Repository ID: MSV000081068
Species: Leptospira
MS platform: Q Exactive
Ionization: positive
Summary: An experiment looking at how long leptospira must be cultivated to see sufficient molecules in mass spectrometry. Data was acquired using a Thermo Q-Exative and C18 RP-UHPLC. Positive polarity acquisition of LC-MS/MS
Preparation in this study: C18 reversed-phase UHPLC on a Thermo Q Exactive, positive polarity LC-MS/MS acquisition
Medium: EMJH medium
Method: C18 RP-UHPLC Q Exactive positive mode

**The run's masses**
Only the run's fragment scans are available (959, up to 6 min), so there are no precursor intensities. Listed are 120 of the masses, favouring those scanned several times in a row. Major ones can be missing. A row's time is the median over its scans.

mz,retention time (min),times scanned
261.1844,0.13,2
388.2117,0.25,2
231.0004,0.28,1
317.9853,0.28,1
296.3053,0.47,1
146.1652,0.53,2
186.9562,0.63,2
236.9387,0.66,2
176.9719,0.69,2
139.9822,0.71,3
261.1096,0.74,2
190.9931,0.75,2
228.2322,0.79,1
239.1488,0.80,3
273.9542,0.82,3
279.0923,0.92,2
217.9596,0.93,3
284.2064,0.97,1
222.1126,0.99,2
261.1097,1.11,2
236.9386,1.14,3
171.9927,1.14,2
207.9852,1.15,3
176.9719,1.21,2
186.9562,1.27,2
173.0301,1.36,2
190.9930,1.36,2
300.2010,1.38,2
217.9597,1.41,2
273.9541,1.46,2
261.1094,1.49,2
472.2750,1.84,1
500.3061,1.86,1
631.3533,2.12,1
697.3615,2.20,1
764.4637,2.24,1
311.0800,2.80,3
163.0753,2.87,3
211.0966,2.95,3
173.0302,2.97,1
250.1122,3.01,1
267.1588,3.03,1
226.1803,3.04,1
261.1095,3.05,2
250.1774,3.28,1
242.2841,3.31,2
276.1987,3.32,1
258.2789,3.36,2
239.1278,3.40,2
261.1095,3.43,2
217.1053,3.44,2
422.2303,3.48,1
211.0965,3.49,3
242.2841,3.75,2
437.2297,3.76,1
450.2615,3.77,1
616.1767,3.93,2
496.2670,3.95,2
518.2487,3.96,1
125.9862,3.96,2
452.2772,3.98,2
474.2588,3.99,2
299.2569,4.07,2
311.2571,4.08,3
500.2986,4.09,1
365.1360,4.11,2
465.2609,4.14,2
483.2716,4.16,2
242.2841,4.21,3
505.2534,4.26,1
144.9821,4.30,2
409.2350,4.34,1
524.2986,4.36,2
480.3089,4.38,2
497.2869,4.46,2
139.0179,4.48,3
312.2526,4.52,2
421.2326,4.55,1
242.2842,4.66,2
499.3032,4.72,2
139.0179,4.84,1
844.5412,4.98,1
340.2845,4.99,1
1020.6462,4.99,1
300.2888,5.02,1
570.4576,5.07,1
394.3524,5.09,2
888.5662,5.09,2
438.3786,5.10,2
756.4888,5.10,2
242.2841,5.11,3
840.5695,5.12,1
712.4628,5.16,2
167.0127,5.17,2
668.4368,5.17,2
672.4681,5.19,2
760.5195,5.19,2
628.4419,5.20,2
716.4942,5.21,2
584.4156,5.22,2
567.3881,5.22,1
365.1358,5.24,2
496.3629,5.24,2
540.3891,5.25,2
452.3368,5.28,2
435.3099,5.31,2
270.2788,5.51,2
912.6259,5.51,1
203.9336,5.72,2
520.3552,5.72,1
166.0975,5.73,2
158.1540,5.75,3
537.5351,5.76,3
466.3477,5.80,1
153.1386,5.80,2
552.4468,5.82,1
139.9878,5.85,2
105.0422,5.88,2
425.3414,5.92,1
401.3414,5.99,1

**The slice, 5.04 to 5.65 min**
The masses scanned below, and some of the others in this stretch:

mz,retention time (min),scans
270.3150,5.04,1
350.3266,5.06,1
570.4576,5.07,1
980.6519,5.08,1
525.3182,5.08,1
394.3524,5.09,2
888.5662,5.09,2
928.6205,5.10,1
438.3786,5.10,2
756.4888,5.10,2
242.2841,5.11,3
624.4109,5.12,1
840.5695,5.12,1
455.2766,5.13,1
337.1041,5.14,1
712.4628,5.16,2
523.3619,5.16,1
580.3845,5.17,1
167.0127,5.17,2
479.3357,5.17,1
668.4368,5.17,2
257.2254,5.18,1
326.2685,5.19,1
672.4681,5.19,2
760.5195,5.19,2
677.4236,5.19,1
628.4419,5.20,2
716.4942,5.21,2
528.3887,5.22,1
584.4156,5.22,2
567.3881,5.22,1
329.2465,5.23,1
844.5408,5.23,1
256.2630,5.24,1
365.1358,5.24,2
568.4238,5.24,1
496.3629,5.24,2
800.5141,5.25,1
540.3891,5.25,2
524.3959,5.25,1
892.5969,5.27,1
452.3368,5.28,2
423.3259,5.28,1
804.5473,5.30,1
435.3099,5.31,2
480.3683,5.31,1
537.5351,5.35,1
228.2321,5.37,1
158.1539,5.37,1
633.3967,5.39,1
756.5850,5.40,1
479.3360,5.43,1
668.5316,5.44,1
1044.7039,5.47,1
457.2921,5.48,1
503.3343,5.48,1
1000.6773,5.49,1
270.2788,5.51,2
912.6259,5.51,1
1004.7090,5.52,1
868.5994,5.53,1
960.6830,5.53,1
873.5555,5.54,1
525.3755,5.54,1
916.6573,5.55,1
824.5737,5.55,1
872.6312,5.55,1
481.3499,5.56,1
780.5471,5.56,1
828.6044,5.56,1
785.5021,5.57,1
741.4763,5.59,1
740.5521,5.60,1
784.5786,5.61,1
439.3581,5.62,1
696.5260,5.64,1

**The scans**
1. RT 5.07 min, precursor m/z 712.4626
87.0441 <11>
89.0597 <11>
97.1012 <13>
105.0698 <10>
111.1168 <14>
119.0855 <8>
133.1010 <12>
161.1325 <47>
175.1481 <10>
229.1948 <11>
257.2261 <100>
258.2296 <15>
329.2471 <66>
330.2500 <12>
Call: Fragments with one fitting formula: 161.1325 C12H17+, 133.1010 C10H13+, 119.0855 C9H11+, 111.1168 C8H15+, 105.0698 C8H9+, 97.1012 C7H13+, 89.0597 C4H9O2+, 87.0441 C4H7O2+.

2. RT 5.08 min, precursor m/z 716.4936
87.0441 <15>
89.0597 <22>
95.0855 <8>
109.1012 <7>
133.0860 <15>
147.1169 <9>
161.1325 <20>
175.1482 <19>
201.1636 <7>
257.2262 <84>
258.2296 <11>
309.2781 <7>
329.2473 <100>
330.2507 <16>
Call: C38H70NO11+; most likely C38H66O11 as [M+NH4]+. No structure assigned.
Peaks: m/z 329.2473 C22H33O2+; m/z 309.2781 C20H37O2+; m/z 257.2262 C19H29+; m/z 201.1636 C15H21+; m/z 175.1482 C13H19+; m/z 161.1325 C12H17+; m/z 147.1169 C11H15+; m/z 109.1012 C8H13+; m/z 95.0855 C7H11+; m/z 87.0441 C4H7O2+
Ranked candidates for C38H66O11 [M+NH4]+: CC(C)C1=CC2=CCC3C(C)(C(=O)OCCOCCOCCOCCOCCOCCOCCOCCOCCO)CCCC3(C)C2CC1 (in silico) 17%; something else 83%

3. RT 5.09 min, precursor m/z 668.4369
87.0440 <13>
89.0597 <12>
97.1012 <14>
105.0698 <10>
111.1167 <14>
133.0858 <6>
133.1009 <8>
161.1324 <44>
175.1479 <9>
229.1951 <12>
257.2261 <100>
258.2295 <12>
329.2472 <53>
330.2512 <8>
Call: C36H62NO10+; most likely C36H58O10 as [M+NH4]+. No structure assigned.
Peaks: m/z 329.2472 C22H33O2+; m/z 257.2261 C19H29+; m/z 229.1951 C17H25+; m/z 175.1479 C13H19+; m/z 161.1324 C12H17+; m/z 133.1009 C10H13+; m/z 111.1167 C8H15+; m/z 105.0698 C8H9+; m/z 97.1012 C7H13+; m/z 87.0440 C4H7O2+

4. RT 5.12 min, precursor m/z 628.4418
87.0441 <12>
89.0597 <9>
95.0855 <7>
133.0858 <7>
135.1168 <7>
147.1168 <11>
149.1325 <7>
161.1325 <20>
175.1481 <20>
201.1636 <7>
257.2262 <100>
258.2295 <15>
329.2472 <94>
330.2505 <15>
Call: C34H62NO9+; most likely C34H58O9 as [M+NH4]+. No structure assigned. Likely class: Prenol lipids.
Peaks: m/z 329.2472 C22H33O2+; m/z 257.2262 C19H29+; m/z 201.1636 C15H21+; m/z 175.1481 C13H19+; m/z 161.1325 C12H17+; m/z 149.1325 C11H17+; m/z 147.1168 C11H15+; m/z 135.1168 C10H15+; m/z 95.0855 C7H11+; m/z 87.0441 C4H7O2+
Ranked candidates for C34H58O9 [M+NH4]+: CC(C)C1=CC2=CCC3C(C)(C(=O)OCCOCCOCCOCCOCCOCCOCCO)CCCC3(C)C2CC1 (in silico) 17%; something else 83%

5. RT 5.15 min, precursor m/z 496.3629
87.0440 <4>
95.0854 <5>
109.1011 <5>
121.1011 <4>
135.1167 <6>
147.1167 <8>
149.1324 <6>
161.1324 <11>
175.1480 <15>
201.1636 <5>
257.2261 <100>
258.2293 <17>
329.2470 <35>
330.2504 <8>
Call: C28H50NO6+; most likely C28H46O6 as [M+NH4]+. No structure assigned. Likely class: Prenol lipids.
Peaks: m/z 257.2261 C19H29+; m/z 201.1636 C15H21+; m/z 175.1480 C13H19+; m/z 161.1324 C12H17+; m/z 149.1324 C11H17+; m/z 147.1167 C11H15+; m/z 135.1167 C10H15+; m/z 121.1011 C9H13+; m/z 109.1011 C8H13+; m/z 95.0854 C7H11+
Ranked candidates for C28H46O6 [M+NH4]+: CC(C)C1=CC2=CCC3C(C)(C(=O)OCCOCCOCCOCCO)CCCC3(C)C2CC1 (in silico) 7%; C=CC1(C)CCC2C(=CCC3C(C)(C(=O)OCCOCCOCCOCCO)CCCC23C)C1 (in silico) 6%; something else 87%

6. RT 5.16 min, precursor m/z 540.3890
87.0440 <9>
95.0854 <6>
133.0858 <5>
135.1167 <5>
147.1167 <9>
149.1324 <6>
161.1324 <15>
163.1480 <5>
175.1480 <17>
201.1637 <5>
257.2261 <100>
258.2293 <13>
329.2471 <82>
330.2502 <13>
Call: [M+NH4]+ of C30H50O7; best candidate, uncertain: CC(C)C1=CC2=CCC3C(C)(C(=O)OCCOCCOCCOCCOCCO)CCCC3(C)C2CC1. Likely class: Prenol lipids.
Peaks: m/z 257.2261 C19H29+; m/z 201.1637 C15H21+; m/z 175.1480 C13H19+; m/z 163.1480 C12H19+; m/z 161.1324 C12H17+; m/z 149.1324 C11H17+; m/z 147.1167 C11H15+; m/z 135.1167 C10H15+; m/z 95.0854 C7H11+; m/z 87.0440 C4H7O2+
Ranked candidates for C30H50O7 [M+NH4]+: CC(C)C1=CC2=CCC3C(C)(C(=O)OCCOCCOCCOCCOCCO)CCCC3(C)C2CC1 69%; something else 31%

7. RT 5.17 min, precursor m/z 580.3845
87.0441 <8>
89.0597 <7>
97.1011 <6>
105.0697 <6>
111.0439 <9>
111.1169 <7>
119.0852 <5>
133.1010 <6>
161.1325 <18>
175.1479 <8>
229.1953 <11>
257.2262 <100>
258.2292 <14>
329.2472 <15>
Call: C32H54NO8+ fits the precursor's mass; [M+NH4]+ of C32H50O8. Structure not assigned.
Peaks: m/z 329.2472 C22H33O2+; m/z 257.2262 C19H29+; m/z 229.1953 C17H25+; m/z 175.1479 C13H19+; m/z 161.1325 C12H17+; m/z 133.1010 C10H13+; m/z 119.0852 C9H11+; m/z 111.1169 C8H15+; m/z 111.0439 C6H7O2+; m/z 105.0697 C8H9+; m/z 97.1011 C7H13+; m/z 87.0441 C4H7O2+

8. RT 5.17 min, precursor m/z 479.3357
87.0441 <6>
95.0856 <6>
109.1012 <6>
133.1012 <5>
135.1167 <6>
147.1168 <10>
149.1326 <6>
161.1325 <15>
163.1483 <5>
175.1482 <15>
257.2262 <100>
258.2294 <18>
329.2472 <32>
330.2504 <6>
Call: Elutes with scan 5, and together they fit one molecule, C28H46O6, as [M+NH4]+ there and [M+H]+ here. So this ion is probably C28H47O6+.
Peaks: m/z 329.2472 C22H33O2+; m/z 257.2262 C19H29+; m/z 175.1482 C13H19+; m/z 163.1483 C12H19+; m/z 161.1325 C12H17+; m/z 149.1326 C11H17+; m/z 147.1168 C11H15+; m/z 135.1167 C10H15+; m/z 133.1012 C10H13+; m/z 109.1012 C8H13+; m/z 95.0856 C7H11+; m/z 87.0441 C4H7O2+

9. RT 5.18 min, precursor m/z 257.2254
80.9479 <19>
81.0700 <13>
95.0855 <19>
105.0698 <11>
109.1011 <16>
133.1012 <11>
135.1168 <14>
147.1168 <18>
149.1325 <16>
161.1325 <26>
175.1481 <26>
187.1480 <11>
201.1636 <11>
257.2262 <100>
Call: Composition C19H29+; not identified further. Likely class: Steroids and steroid derivatives.
Peaks: m/z 257.2262 C19H29+ (precursor); m/z 201.1636 C15H21+; m/z 187.1480 C14H19+; m/z 175.1481 C13H19+; m/z 161.1325 C12H17+; m/z 149.1325 C11H17+; m/z 147.1168 C11H15+; m/z 135.1168 C10H15+; m/z 133.1012 C10H13+; m/z 109.1011 C8H13+; m/z 105.0698 C8H9+; m/z 95.0855 C7H11+; m/z 81.0700 C6H9+
Ranked candidates: Androstane-3,17-diol, CC12CCC3C(CCC4CC(O)CCC43C)C1CCC2O as [M+H-2H2O]+ 17%; CC12CCCC1C1CC=C3CC(O)CCC3(C)C1CC2 as [M+H-H2O]+ 9%; CC12CCCC=C1CCC1C2CCC2(C)C(O)CCC12 as [M+H-H2O]+ 9%; something else 65%

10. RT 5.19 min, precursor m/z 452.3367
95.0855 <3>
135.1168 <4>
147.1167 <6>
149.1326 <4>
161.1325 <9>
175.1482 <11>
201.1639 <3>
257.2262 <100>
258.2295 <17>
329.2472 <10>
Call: C26H46NO5+; most likely C26H42O5 as [M+NH4]+. No structure assigned. Likely class: Prenol lipids.
Peaks: m/z 257.2262 C19H29+; m/z 175.1482 C13H19+; m/z 161.1325 C12H17+; m/z 147.1167 C11H15+
Ranked candidates for C26H42O5 [M+NH4]+: CC(C)C1=CC2=CCC3C(C)(C(=O)OCCOCCOCCO)CCCC3(C)C2CC1 21%; C=CC1(C)CCC2C(=CCC3C(C)(C(=O)OCCOCCOCCO)CCCC23C)C1 18%; something else 61%

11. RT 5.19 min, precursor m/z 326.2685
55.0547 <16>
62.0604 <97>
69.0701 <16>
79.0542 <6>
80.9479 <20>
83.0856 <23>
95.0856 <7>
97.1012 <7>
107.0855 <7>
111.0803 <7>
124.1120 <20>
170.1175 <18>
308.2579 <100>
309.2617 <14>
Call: A weak lead: NAE 17:2;O, C19H35NO3, [M+H]+.
Peaks: m/z 308.2579 C19H34NO2+; m/z 170.1175 C9H16NO2+; m/z 124.1120 C8H14N+; m/z 111.0803 C7H11O+; m/z 107.0855 C8H11+; m/z 97.1012 C7H13+; m/z 95.0856 C7H11+; m/z 83.0856 C6H11+; m/z 79.0542 C6H7+; m/z 69.0701 C5H9+; m/z 62.0604 C2H8NO+; m/z 55.0547 C4H7+

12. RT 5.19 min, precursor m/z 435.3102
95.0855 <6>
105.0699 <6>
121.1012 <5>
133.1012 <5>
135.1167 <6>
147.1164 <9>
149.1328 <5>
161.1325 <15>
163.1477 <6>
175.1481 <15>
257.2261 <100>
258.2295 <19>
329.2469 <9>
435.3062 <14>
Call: Appears at about the same time as scan 10, and together they fit one molecule, C26H42O5, as [M+NH4]+ there and [M+H]+ here. That would make the ion C26H43O5+.
Peaks: m/z 435.3062 C26H43O5+ (precursor); m/z 329.2469 C22H33O2+; m/z 257.2261 C19H29+; m/z 175.1481 C13H19+; m/z 163.1477 C12H19+; m/z 161.1325 C12H17+; m/z 149.1328 C11H17+; m/z 147.1164 C11H15+; m/z 135.1167 C10H15+; m/z 133.1012 C10H13+; m/z 121.1012 C9H13+; m/z 105.0699 C8H9+; m/z 95.0855 C7H11+

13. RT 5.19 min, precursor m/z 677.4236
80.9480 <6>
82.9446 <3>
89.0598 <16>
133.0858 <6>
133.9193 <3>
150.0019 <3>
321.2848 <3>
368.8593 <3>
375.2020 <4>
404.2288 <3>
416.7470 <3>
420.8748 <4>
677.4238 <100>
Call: Ion formula probably C36H62NaO10+. This ion alone may not settle the call.

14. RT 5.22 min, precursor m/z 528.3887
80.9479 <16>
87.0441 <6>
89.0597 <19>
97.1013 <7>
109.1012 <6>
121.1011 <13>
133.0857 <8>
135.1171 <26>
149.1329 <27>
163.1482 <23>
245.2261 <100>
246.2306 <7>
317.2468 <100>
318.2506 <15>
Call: Fragments with one fitting formula: 163.1482 C12H19+, 149.1329 C11H17+, 135.1171 C10H15+, 133.0857 C6H13O3+, 121.1011 C9H13+, 109.1012 C8H13+, 97.1013 C7H13+, 89.0597 C4H9O2+, 87.0441 C4H7O2+. Possible markers: 89.0597 (polyethylene glycol unit).

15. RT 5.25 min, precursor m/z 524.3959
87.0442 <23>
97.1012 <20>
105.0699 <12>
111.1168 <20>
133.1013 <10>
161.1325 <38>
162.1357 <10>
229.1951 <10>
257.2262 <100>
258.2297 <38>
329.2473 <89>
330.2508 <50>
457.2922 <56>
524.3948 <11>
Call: Fragments with one fitting formula: 161.1325 C12H17+, 133.1013 C10H13+, 111.1168 C8H15+, 105.0699 C8H9+, 97.1012 C7H13+, 87.0442 C4H7O2+.

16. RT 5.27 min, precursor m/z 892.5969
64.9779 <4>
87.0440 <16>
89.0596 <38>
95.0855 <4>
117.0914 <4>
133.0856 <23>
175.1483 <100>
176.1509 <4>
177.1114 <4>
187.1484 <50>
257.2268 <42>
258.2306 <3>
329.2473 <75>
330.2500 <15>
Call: Fragments with one fitting formula: 133.0856 C6H13O3+, 89.0596 C4H9O2+, 87.0440 C4H7O2+. Possible markers: 133.0856 (polyethylene glycol unit), 89.0596 (polyethylene glycol unit).

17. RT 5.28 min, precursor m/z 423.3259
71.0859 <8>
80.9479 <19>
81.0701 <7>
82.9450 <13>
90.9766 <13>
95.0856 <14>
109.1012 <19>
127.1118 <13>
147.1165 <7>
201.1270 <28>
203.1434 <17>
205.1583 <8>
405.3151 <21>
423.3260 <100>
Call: Ion formula probably C29H43O2+.
Peaks: m/z 423.3260 C29H43O2+ (precursor); m/z 405.3151 C29H41O+; m/z 205.1583 C14H21O+; m/z 203.1434 C14H19O+; m/z 201.1270 C14H17O+; m/z 147.1165 C11H15+; m/z 127.1118 C8H15O+; m/z 109.1012 C8H13+; m/z 95.0856 C7H11+; m/z 81.0701 C6H9+; m/z 71.0859 C5H11+

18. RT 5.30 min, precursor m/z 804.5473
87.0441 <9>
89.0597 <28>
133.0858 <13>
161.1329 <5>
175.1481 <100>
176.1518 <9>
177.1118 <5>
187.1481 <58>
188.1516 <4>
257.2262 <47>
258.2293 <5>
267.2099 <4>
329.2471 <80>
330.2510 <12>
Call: Fragments with one fitting formula: 133.0858 C6H13O3+, 89.0597 C4H9O2+, 87.0441 C4H7O2+. Possible markers: 89.0597 (polyethylene glycol unit).

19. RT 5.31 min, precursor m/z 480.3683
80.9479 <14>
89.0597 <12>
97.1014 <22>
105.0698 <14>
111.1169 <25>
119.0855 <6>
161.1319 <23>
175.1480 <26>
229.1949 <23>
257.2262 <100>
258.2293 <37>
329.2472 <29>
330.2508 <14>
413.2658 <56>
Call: C28H50NO5+; most likely C28H46O5 as [M+NH4]+. No structure assigned. Likely class: Prenol lipids.
Peaks: m/z 257.2262 C19H29+; m/z 229.1949 C17H25+; m/z 175.1480 C13H19+; m/z 161.1319 C12H17+; m/z 119.0855 C9H11+; m/z 111.1169 C8H15+; m/z 105.0698 C8H9+; m/z 97.1014 C7H13+

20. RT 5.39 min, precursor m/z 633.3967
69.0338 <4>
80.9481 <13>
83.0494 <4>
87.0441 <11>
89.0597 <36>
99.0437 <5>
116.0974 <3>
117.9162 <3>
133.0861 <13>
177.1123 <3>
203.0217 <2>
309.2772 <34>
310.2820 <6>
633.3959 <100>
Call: Fragments with one fitting formula: 133.0861 C6H13O3+, 99.0437 C5H7O2+, 89.0597 C4H9O2+, 87.0441 C4H7O2+, 83.0494 C5H7O+, 69.0338 C4H5O+. Possible markers: 133.0861 (polyethylene glycol unit), 89.0597 (polyethylene glycol unit).

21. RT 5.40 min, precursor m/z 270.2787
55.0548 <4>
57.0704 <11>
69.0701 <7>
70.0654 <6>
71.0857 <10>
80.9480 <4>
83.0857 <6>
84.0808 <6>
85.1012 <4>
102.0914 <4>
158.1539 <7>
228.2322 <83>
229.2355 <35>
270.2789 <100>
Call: C17H36NO+; most likely C17H35NO as [M+H]+. No structure assigned.
Peaks: m/z 270.2789 C17H36NO+ (precursor); m/z 228.2322 C14H30NO+; m/z 158.1539 C9H20NO+; m/z 102.0914 C5H12NO+; m/z 85.1012 C6H13+; m/z 84.0808 C5H10N+; m/z 83.0857 C6H11+; m/z 71.0857 C5H11+; m/z 70.0654 C4H8N+; m/z 69.0701 C5H9+; m/z 57.0704 C4H9+; m/z 55.0548 C4H7+

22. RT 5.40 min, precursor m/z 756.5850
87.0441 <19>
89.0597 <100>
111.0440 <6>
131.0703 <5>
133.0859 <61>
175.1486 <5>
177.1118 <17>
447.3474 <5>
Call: Fragments with one fitting formula: 133.0859 C6H13O3+, 131.0703 C6H11O3+, 111.0440 C6H7O2+, 89.0597 C4H9O2+, 87.0441 C4H7O2+. Possible markers: 133.0859 (polyethylene glycol unit), 89.0597 (polyethylene glycol unit).

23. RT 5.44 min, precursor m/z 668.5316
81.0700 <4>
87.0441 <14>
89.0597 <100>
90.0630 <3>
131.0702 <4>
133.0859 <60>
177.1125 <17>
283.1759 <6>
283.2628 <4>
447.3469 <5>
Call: C35H74NO10+; most likely C35H70O10 as [M+NH4]+. No structure assigned.
Peaks: m/z 283.2628 C18H35O2+; m/z 283.1759 C12H27O7+; m/z 87.0441 C4H7O2+; m/z 81.0700 C6H9+

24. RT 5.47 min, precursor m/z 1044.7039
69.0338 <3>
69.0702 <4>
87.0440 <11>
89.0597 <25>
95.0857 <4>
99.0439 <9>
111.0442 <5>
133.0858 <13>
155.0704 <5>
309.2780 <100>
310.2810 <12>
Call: Ion formula probably C52H102NO19+.
Peaks: m/z 309.2780 C20H37O2+; m/z 155.0704 C8H11O3+; m/z 133.0858 C6H13O3+; m/z 111.0442 C6H7O2+; m/z 99.0439 C5H7O2+; m/z 89.0597 C4H9O2+; m/z 87.0440 C4H7O2+

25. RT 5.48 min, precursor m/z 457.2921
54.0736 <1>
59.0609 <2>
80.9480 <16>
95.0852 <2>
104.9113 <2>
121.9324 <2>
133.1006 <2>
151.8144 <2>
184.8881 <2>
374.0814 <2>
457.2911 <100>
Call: Ion formula probably C26H42NaO5+. This ion alone may not settle the call.

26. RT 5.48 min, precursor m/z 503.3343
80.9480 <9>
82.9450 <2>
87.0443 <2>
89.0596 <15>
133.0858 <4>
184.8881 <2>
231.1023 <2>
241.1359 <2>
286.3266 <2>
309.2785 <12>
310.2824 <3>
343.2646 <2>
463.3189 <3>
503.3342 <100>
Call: Fragments with one fitting formula: 133.0858 C6H13O3+, 89.0596 C4H9O2+, 87.0443 C4H7O2+. Possible markers: 133.0858 (polyethylene glycol unit), 89.0596 (polyethylene glycol unit).

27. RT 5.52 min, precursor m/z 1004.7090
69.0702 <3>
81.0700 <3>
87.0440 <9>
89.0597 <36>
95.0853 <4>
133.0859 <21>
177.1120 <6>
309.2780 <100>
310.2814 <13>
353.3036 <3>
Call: Fragments with one fitting formula: 133.0859 C6H13O3+, 89.0597 C4H9O2+, 87.0440 C4H7O2+. Possible markers: 133.0859 (polyethylene glycol unit), 89.0597 (polyethylene glycol unit).

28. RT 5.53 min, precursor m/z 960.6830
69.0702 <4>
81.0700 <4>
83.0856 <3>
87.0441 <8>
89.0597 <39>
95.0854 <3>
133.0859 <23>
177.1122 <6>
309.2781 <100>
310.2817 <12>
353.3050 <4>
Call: Fragments with one fitting formula: 133.0859 C6H13O3+, 89.0597 C4H9O2+, 87.0441 C4H7O2+. Possible markers: 133.0859 (polyethylene glycol unit), 89.0597 (polyethylene glycol unit).

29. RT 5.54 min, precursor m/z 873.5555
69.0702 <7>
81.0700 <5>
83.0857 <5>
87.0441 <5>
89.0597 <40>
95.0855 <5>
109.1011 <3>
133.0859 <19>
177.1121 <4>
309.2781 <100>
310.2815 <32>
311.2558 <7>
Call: Fragments with one fitting formula: 133.0859 C6H13O3+, 95.0855 C7H11+, 89.0597 C4H9O2+, 69.0702 C5H9+. Possible markers: 133.0859 (polyethylene glycol unit), 89.0597 (polyethylene glycol unit).

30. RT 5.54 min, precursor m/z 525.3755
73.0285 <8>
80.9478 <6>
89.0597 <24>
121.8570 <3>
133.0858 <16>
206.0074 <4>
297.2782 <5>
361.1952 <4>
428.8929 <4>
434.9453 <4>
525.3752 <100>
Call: Fragments with one fitting formula: 133.0858 C6H13O3+, 89.0597 C4H9O2+, 73.0285 C3H5O2+. Possible markers: 133.0858 (polyethylene glycol unit), 89.0597 (polyethylene glycol unit). Ranked ion formulas (unconfirmed): C28H54NaO7+, score 0.11.

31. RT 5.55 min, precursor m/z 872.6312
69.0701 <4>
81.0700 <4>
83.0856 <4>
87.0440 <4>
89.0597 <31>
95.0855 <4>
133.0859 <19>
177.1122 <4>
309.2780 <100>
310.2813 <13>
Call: C44H90NO15+; most likely C44H86O15 as [M+NH4]+. No structure assigned.
Peaks: m/z 309.2780 C20H37O2+; m/z 133.0859 C6H13O3+; m/z 89.0597 C4H9O2+; m/z 87.0440 C4H7O2+; m/z 69.0701 C5H9+
Ranked candidates for C44H86O15 [M+NH4]+: CCCCCCCCC=CCCCCCCCC(=O)OCCOCCOCCOCCOCCOCCOCCOCCOCCOCCOCCOCCOCCO (in silico) 20%; something else 80%

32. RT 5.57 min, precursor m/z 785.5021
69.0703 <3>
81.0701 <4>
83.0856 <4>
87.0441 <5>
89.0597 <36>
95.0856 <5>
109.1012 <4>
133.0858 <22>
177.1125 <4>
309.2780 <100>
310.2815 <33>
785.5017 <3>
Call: C40H74NaO13+; most likely C40H74O13 as [M+Na]+. No structure assigned. This ion alone may not settle the call.
Peaks: m/z 785.5017 C40H74NaO13+ (precursor); m/z 309.2780 C20H37O2+; m/z 177.1125 C8H17O4+; m/z 133.0858 C6H13O3+; m/z 95.0856 C7H11+; m/z 89.0597 C4H9O2+; m/z 87.0441 C4H7O2+; m/z 83.0856 C6H11+

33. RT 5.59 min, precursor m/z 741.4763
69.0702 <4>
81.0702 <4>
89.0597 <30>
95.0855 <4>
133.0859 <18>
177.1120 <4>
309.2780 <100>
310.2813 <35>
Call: C38H70NaO12+; most likely C38H70O12 as [M+Na]+. No structure assigned. This ion alone may not settle the call.
Peaks: m/z 309.2780 C20H37O2+; m/z 133.0859 C6H13O3+; m/z 89.0597 C4H9O2+

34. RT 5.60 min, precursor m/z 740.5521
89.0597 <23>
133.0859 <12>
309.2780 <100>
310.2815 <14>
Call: C38H78NO12+; most likely C38H74O12 as [M+NH4]+. No structure assigned. Likely class: Fatty Acyls.
Peaks: m/z 309.2780 C20H37O2+; m/z 133.0859 C6H13O3+; m/z 89.0597 C4H9O2+
Ranked candidates for C38H74O12 [M+NH4]+: CCCCCCCCC=CCCCCCCCC(=O)OCCOCCOCCOCCOCCOCCOCCOCCOCCOCCO (in silico) 22%; something else 78%

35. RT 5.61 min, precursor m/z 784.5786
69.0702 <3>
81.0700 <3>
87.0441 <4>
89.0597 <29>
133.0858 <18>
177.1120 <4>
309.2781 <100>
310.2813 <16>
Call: C40H82NO13+; most likely C40H78O13 as [M+NH4]+. No structure assigned.
Peaks: m/z 309.2781 C20H37O2+; m/z 133.0858 C6H13O3+; m/z 89.0597 C4H9O2+
Ranked candidates for C40H78O13 [M+NH4]+: CCCCCCCCC=CCCCCCCCC(=O)OCCOCCOCCOCCOCCOCCOCCOCCOCCOCCOCCO (in silico) 20%; something else 80%

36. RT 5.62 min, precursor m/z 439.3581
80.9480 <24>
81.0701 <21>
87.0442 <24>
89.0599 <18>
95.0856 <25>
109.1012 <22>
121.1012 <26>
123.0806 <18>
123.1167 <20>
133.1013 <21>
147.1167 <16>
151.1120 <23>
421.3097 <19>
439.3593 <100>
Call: Composition C30H47O2+; not identified further.
Peaks: m/z 439.3593 C30H47O2+ (precursor); m/z 151.1120 C10H15O+; m/z 147.1167 C11H15+; m/z 133.1013 C10H13+; m/z 123.1167 C9H15+; m/z 123.0806 C8H11O+; m/z 121.1012 C9H13+; m/z 109.1012 C8H13+; m/z 95.0856 C7H11+; m/z 87.0442 C4H7O2+; m/z 81.0701 C6H9+
Ranked candidates for C30H48O3 [M+H-H2O]+: Testosterone undecanoate, CCCCCCCCCCC(=O)OC1CCC2C3CCC4=CC(=O)CCC4(C)C3CCC12C 17%; Oleanolic acid, CC1(C)CCC2(C(=O)O)CCC3(C)C(=CCC4C5(C)CCC(O)C(C)(C)C5CCC43C)C2C1 3%; Ursolic acid, CC1CCC2(C(=O)O)CCC3(C)C(=CCC4C5(C)CCC(O)C(C)(C)C5CCC43C)C2C1C 3%; Katonic acid, CC1(C(=O)O)CCC2(C)CCC3(C)C(=CCC4C5(C)CCC(O)C(C)(C)C5CCC43C)C2C1 3%; something else 74%

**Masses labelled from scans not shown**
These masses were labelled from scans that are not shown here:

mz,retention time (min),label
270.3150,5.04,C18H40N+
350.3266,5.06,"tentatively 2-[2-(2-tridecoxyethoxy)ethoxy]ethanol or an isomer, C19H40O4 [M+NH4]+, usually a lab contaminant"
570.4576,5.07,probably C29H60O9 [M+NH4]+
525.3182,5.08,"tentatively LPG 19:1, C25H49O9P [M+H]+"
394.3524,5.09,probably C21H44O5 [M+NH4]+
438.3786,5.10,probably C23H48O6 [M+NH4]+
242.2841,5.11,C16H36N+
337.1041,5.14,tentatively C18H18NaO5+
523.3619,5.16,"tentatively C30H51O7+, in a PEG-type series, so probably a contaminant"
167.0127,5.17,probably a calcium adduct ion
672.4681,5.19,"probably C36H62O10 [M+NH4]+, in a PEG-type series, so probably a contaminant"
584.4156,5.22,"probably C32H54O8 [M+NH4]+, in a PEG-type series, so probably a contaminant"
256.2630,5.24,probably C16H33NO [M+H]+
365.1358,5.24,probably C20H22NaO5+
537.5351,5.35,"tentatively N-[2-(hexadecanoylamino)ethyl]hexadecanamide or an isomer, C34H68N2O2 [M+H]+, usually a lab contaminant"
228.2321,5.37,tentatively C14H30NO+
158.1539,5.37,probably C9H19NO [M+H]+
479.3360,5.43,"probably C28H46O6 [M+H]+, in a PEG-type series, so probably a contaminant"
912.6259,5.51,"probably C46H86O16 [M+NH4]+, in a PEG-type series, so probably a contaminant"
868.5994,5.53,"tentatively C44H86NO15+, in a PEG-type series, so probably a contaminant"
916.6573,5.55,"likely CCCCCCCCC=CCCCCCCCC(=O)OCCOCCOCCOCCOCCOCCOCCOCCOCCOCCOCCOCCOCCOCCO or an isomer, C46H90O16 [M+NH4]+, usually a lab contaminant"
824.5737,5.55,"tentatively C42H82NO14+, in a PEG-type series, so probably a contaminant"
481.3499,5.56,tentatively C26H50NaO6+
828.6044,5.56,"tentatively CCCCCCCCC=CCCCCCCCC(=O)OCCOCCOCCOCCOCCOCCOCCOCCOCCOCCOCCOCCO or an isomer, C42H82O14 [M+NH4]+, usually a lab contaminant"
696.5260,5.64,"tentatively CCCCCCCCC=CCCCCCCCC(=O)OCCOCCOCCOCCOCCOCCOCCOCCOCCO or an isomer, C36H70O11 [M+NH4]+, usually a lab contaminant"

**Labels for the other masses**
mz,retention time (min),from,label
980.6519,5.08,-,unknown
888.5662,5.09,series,"likely an ethoxylated polymer, in a series with steps of C2H4O"
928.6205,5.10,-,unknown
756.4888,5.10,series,"likely an ethoxylated polymer, in a series with steps of C2H4O"
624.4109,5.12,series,"likely an ethoxylated polymer, in a series with steps of C2H4O"
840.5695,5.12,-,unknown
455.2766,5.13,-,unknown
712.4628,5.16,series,"likely an ethoxylated polymer, in a series with steps of C2H4O"
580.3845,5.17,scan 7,"probably C32H50O8 [M+NH4]+, in a PEG-type series, so probably a contaminant"
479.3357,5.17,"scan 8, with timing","probably [M+H]+ of the molecule that gives 496.3629 (C28H46O6), in a PEG-type series, so probably a contaminant"
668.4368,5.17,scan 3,"probably C36H58O10 [M+NH4]+, in a PEG-type series, so probably a contaminant"
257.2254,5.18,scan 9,C19H29+
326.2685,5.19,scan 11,"tentatively NAE 17:2;O, C19H35NO3 [M+H]+"
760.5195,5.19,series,"likely an ethoxylated polymer, in a series with steps of C2H4O"
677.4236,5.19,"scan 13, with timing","probably [M+Na]+ of the molecule that gives 672.4681 (C36H62O10), in a PEG-type series, so probably a contaminant"
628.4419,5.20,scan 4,"probably C34H58O9 [M+NH4]+, in a PEG-type series, so probably a contaminant"
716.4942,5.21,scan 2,"probably C38H66O11 [M+NH4]+, in a PEG-type series, so probably a contaminant"
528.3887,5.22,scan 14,unknown
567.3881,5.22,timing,"probably [M+H]+ of the molecule that gives 584.4156 (C32H54O8), in a PEG-type series, so probably a contaminant"
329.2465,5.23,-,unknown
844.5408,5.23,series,"likely an ethoxylated polymer, in a series with steps of C2H4O"
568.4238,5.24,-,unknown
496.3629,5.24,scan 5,"probably C28H46O6 [M+NH4]+, in a PEG-type series, so probably a contaminant"
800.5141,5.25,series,"likely an ethoxylated polymer, in a series with steps of C2H4O"
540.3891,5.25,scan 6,"tentatively CC(C)C1=CC2=CCC3C(C)(C(=O)OCCOCCOCCOCCOCCO)CCCC3(C)C2CC1, C30H50O7 [M+NH4]+, usually a lab contaminant"
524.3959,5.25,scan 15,unknown
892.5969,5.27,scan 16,unknown
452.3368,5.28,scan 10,"probably C26H42O5 [M+NH4]+, in a PEG-type series, so probably a contaminant"
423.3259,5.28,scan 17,tentatively C29H43O2+
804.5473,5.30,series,"likely an ethoxylated polymer, in a series with steps of C2H4O"
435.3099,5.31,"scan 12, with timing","probably [M+H]+ of the molecule that gives 452.3368 (C26H42O5), in a PEG-type series, so probably a contaminant"
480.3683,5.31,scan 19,probably C28H46O5 [M+NH4]+
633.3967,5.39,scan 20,unknown
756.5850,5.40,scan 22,unknown
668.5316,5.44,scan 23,probably C35H70O10 [M+NH4]+
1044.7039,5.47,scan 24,"tentatively C52H102NO19+, in a PEG-type series, so probably a contaminant"
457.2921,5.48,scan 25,tentatively C26H42NaO5+
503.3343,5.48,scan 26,unknown
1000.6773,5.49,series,"likely an ethoxylated polymer, in a series with steps of C2H4O"
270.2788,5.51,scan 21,probably C17H35NO [M+H]+
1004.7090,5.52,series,"likely an ethoxylated polymer, in a series with steps of C2H4O"
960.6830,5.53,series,"likely an ethoxylated polymer, in a series with steps of C2H4O"
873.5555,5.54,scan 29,unknown
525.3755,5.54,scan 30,unknown
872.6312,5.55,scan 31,"probably C44H86O15 [M+NH4]+, in a PEG-type series, so probably a contaminant"
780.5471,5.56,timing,probably [M+NH4]+ of the molecule that gives 785.5021 (C40H74O13)
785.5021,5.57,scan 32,probably C40H74O13 [M+Na]+
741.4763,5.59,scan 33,probably C38H70O12 [M+Na]+
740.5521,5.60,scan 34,"probably C38H74O12 [M+NH4]+, in a PEG-type series, so probably a contaminant"
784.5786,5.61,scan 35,"probably C40H78O13 [M+NH4]+, in a PEG-type series, so probably a contaminant"
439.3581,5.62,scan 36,C30H47O2+

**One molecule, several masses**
- At 5.19 min, 2 masses probably come from one molecule, C36H62O10, in a PEG-type series, so probably a contaminant: 672.4681 [M+NH4]+ and 677.4236 [M+Na]+.
- At 5.22 min, 2 masses probably come from one molecule, C32H54O8, in a PEG-type series, so probably a contaminant: 584.4156 [M+NH4]+ and 567.3881 [M+H]+.
- At 5.24 min, 2 masses probably come from one molecule, C28H46O6, in a PEG-type series, so probably a contaminant: 496.3629 [M+NH4]+ and 479.3357 [M+H]+.
- At 5.28 min, 2 masses probably come from one molecule, C26H42O5, in a PEG-type series, so probably a contaminant: 452.3368 [M+NH4]+ and 435.3099 [M+H]+.
- At 5.57 min, 2 masses probably come from one molecule, C40H74O13: 785.5021 [M+Na]+ and 780.5471 [M+NH4]+.